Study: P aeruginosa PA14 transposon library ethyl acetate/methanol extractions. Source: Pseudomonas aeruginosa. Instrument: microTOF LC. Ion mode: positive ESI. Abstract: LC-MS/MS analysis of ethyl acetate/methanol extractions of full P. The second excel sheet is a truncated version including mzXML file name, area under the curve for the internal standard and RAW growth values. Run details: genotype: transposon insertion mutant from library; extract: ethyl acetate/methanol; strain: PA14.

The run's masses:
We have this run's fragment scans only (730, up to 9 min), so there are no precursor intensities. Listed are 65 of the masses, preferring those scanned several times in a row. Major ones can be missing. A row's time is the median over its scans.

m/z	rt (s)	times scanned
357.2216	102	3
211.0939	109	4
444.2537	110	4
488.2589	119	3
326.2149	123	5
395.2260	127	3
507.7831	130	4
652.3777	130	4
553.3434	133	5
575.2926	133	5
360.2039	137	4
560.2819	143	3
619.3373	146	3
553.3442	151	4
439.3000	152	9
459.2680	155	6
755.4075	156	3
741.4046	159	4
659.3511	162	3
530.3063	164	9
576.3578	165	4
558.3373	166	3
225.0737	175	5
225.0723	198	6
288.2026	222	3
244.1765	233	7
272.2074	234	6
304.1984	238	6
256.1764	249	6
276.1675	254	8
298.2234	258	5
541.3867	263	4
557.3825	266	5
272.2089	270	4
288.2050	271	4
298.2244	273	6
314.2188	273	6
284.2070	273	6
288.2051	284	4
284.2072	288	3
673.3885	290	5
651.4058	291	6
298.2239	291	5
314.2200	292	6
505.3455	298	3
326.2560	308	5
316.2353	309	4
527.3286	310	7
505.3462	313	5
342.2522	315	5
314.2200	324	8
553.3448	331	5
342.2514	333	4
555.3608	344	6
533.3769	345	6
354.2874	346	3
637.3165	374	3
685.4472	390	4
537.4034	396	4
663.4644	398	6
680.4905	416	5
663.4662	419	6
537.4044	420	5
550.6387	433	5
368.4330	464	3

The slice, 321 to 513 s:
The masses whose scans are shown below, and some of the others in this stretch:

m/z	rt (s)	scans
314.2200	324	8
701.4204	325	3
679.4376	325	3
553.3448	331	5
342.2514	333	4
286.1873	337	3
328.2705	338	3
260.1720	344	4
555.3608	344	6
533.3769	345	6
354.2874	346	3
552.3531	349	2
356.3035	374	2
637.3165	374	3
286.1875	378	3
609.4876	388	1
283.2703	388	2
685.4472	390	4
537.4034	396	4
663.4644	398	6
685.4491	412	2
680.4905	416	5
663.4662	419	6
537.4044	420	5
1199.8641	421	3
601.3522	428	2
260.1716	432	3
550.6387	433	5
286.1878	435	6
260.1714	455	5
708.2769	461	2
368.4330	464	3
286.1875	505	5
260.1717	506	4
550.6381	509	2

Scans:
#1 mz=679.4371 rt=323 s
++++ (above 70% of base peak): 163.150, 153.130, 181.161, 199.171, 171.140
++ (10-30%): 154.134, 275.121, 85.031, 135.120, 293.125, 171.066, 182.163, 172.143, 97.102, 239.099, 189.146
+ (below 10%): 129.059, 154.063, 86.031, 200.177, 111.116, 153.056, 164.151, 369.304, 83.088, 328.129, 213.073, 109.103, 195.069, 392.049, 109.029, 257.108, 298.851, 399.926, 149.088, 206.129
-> [M+H]+ of C34H62O13; a weak lead is CCCCCCCCCC(CC(=O)O)OC(=O)CC(CCCCCCC)OC1OC(C)C(O)C(O)C1OC1OC(C)C(O)C(O)C1O or something close to it. Much of the strong signal is not assigned to this ion.

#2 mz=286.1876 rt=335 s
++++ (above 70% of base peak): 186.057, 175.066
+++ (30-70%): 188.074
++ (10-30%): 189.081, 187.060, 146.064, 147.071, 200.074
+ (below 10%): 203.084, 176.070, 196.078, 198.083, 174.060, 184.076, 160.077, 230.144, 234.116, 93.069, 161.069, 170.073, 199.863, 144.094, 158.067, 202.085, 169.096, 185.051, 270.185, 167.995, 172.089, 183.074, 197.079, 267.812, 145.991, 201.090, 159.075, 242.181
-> Probably not a sample metabolite as such: calcium adduct ion, CaC15H29NNa+. Estimated probability 0.79.

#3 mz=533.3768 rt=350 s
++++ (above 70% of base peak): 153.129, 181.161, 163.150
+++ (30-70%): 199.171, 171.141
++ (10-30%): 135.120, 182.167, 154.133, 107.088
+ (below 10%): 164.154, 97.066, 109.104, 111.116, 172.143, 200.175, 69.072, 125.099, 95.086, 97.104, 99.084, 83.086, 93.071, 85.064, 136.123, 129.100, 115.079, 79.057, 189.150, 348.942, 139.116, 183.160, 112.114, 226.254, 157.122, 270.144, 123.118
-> [M+H]+ of C28H52O9; a weak lead is CCCCCCCCCC(CC(=O)OC(CCCCCCC)CC(=O)O)OC1OC(C)C(O)C(O)C1O or something close to it. Estimated probability 0.52. Likely class: Fatty Acyls.
Candidates for C28H52O9 [M+H]+, with the chance of each: 26% CCCCCCCCCC(CC(=O)OC(CCCCCCC)CC(=O)O)OC1OC(C)C(O)C(O)C1O | 18% CCCCCCCCCC(CC(=O)O)OC(=O)CC(CCCCCCC)OC1OC(C)C(O)C(O)C1O | 56% other
Annotated peaks: m/z 199.171 C12H23O2+ | m/z 163.150 C12H19+ | m/z 153.129 C10H17O+ | m/z 111.116 C8H15+ | m/z 97.066 C6H9O+ | m/z 95.086 C7H11+

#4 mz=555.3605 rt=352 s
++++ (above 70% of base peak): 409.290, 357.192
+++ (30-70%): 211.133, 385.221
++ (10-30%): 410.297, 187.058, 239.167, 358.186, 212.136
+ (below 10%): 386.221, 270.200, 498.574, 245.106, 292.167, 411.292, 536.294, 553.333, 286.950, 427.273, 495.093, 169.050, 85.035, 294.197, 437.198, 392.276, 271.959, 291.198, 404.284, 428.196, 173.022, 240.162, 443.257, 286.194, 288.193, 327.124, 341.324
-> Appears at about the same time as scan 3, and the two masses fit one molecule, C28H52O9, as [M+H]+ there and [M+Na]+ here. From this scan alone: [M+Na]+ of C28H52O9; a weak lead is CCCCCCCCCC(CC(=O)O)OC(=O)CC(CCCCCCC)OC1OC(C)C(O)C(O)C1O or something close to it. Estimated probability 0.51. Likely class: Fatty Acyls.
Candidates for C28H52O9 [M+Na]+, with the chance of each: 41% CCCCCCCCCC(CC(=O)O)OC(=O)CC(CCCCCCC)OC1OC(C)C(O)C(O)C1O | 14% CCCCCCCCCC(CC(=O)OC(CCCCCCC)CC(=O)O)OC1OC(C)C(O)C(O)C1O | 45% other
Annotated peaks: m/z 443.257 C21H40NaO8+ | m/z 427.273 C23H39O7+ | m/z 409.290 C22H42NaO5+ | m/z 291.198 C18H27O3+ | m/z 187.058 C6H12NaO5+ | m/z 169.050 C8H9O4+

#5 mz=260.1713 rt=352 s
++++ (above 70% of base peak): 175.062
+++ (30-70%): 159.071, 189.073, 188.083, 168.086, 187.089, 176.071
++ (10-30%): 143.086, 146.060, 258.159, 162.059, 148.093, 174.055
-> Probably not a sample metabolite as such: calcium adduct ion, CaC15H26N+. A better scan would help confirm this. Estimated probability 0.69.

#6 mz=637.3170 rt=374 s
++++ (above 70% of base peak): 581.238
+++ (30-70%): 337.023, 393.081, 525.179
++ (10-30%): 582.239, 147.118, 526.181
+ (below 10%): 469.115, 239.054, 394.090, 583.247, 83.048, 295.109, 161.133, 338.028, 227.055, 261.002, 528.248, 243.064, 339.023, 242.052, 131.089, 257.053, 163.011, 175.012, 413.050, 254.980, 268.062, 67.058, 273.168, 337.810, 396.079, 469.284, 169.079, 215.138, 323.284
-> Tentative composition C33H51O8P2+. Estimated probability 0.58.
Candidates for C33H50O8P2 [M+H]+, with the chance of each: 47% CC(C)(C)c1ccc(OP2(=O)OCC3(CO2)COP(=O)(Oc2ccc(C(C)(C)C)cc2C(C)(C)C)OC3)c(C(C)(C)C)c1 | 53% other
Annotated peaks: m/z 581.238 C29H43O8P2+ loss of C4H8 | m/z 525.179 C25H35O8P2+ | m/z 469.115 C21H27O8P2+ | m/z 161.133 C12H17+ | m/z 147.118 C11H15+ | m/z 83.048 C5H7O+

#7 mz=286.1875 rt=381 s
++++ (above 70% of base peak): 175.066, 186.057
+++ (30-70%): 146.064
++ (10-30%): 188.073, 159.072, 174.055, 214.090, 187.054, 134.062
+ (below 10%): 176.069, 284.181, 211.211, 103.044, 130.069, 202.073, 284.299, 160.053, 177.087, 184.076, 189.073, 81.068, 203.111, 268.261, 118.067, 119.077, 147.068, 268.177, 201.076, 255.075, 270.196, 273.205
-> Probably not a sample metabolite as such: calcium adduct ion, CaC17H28N+. A better scan would help confirm this. Estimated probability 0.65.

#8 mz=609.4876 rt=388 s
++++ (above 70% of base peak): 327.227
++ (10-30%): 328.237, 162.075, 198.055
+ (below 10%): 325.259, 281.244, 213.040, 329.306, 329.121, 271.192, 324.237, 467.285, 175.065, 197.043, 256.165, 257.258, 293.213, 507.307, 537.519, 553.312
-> Tentative composition C35H65N2O6+. This ion alone may not settle the call. Estimated probability 0.62.
Annotated peaks: m/z 329.306 C20H41O3+ | m/z 327.227 C17H31N2O4+ | m/z 324.237 C15H34NO6+ | m/z 293.213 C18H29O3+ | m/z 281.244 C18H33O2+ | m/z 271.192 C15H27O4+ | m/z 257.258 C15H33N2O+ | m/z 213.040 C9H9O6+ | m/z 198.055 C12H8NO2+ | m/z 197.043 C9H9O5+ | m/z 162.075 C6H12NO4+

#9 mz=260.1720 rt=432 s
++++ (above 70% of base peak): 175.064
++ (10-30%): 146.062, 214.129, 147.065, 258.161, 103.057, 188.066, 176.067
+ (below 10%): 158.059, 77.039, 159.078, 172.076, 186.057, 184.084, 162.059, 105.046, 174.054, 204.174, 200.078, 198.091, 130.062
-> Probably not a sample metabolite as such: calcium adduct ion, CaC15H26N+. A better scan would help confirm this. Estimated probability 0.66.

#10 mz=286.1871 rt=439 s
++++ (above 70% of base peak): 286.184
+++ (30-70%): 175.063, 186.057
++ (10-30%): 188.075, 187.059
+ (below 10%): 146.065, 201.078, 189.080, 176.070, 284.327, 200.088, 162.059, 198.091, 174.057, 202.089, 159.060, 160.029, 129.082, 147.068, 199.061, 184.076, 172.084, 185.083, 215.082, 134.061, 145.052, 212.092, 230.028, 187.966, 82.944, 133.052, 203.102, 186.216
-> Probably not a sample metabolite as such: calcium adduct ion, CaC17H28N+. Estimated probability 0.81.

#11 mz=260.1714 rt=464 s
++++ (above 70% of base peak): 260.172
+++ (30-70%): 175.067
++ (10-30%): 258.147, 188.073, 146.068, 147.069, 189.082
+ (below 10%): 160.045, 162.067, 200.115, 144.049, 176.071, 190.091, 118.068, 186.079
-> Probably not a sample metabolite as such: calcium adduct ion, CaC15H26N+. A better scan would help confirm this. Estimated probability 0.73.

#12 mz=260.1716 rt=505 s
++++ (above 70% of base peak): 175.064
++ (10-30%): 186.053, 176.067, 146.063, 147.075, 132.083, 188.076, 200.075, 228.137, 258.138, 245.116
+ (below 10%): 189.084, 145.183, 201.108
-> Probably not a sample metabolite as such: calcium adduct ion, CaC15H26N+. A better scan would help confirm this. Estimated probability 0.78.

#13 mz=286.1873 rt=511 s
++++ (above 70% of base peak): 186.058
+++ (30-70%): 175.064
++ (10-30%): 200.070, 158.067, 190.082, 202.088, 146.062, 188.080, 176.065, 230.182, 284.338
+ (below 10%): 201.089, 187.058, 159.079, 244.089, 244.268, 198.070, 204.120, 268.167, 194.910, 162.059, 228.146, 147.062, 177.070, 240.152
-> Probably not a sample metabolite as such: calcium adduct ion, CaC17H28N+. A better scan would help confirm this. Estimated probability 0.69.

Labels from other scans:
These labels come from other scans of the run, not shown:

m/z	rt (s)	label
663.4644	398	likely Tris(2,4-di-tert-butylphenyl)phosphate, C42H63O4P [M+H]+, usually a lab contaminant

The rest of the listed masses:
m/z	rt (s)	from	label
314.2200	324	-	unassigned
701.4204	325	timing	probably [M+Na]+ of the molecule that gives 679.4376 (C34H62O13)
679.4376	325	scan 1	tentatively CCCCCCCCCC(CC(=O)O)OC(=O)CC(CCCCCCC)OC1OC(C)C(O)C(O)C1OC1OC(C)C(O)C(O)C1O or an isomer, C34H62O13 [M+H]+ (the spectrum may be mixed)
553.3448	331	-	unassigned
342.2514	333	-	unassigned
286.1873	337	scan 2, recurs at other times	probably a calcium adduct ion (perhaps background, or a peak's tail)
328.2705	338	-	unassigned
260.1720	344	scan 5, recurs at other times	probably a calcium adduct ion (perhaps background, or a peak's tail)
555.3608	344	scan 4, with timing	tentatively CCCCCCCCCC(CC(=O)O)OC(=O)CC(CCCCCCC)OC1OC(C)C(O)C(O)C1O or an isomer, C28H52O9 [M+Na]+, though it may just be [M+Na]+ of the molecule that gives 533.3769 (C28H52O9)
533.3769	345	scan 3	tentatively CCCCCCCCCC(CC(=O)OC(CCCCCCC)CC(=O)O)OC1OC(C)C(O)C(O)C1O or an isomer, C28H52O9 [M+H]+
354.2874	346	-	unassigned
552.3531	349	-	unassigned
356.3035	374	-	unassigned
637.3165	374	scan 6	tentatively C33H51O8P2+
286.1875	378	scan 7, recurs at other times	probably a calcium adduct ion (perhaps background, or a peak's tail)
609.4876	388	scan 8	tentatively C35H65N2O6+
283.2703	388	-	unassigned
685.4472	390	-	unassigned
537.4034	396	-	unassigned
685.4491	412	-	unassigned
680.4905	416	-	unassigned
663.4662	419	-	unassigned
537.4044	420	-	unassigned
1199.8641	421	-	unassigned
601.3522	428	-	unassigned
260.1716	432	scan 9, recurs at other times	probably a calcium adduct ion (perhaps background, or a peak's tail)
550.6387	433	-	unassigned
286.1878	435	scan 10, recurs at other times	probably a calcium adduct ion (perhaps background, or a peak's tail)
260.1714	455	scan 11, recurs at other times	probably a calcium adduct ion (perhaps background, or a peak's tail)
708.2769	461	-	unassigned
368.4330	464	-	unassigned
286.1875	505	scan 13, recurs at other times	probably a calcium adduct ion (perhaps background, or a peak's tail)
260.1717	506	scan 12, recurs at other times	probably a calcium adduct ion (perhaps background, or a peak's tail)
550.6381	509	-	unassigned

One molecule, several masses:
- At 325 s, 2 masses probably come from one molecule, tentatively CCCCCCCCCC(CC(=O)O)OC(=O)CC(CCCCCCC)OC1OC(C)C(O)C(O)C1OC1OC(C)C(O)C(O)C1O or an isomer (C34H62O13): 679.4376 [M+H]+ and 701.4204 [M+Na]+.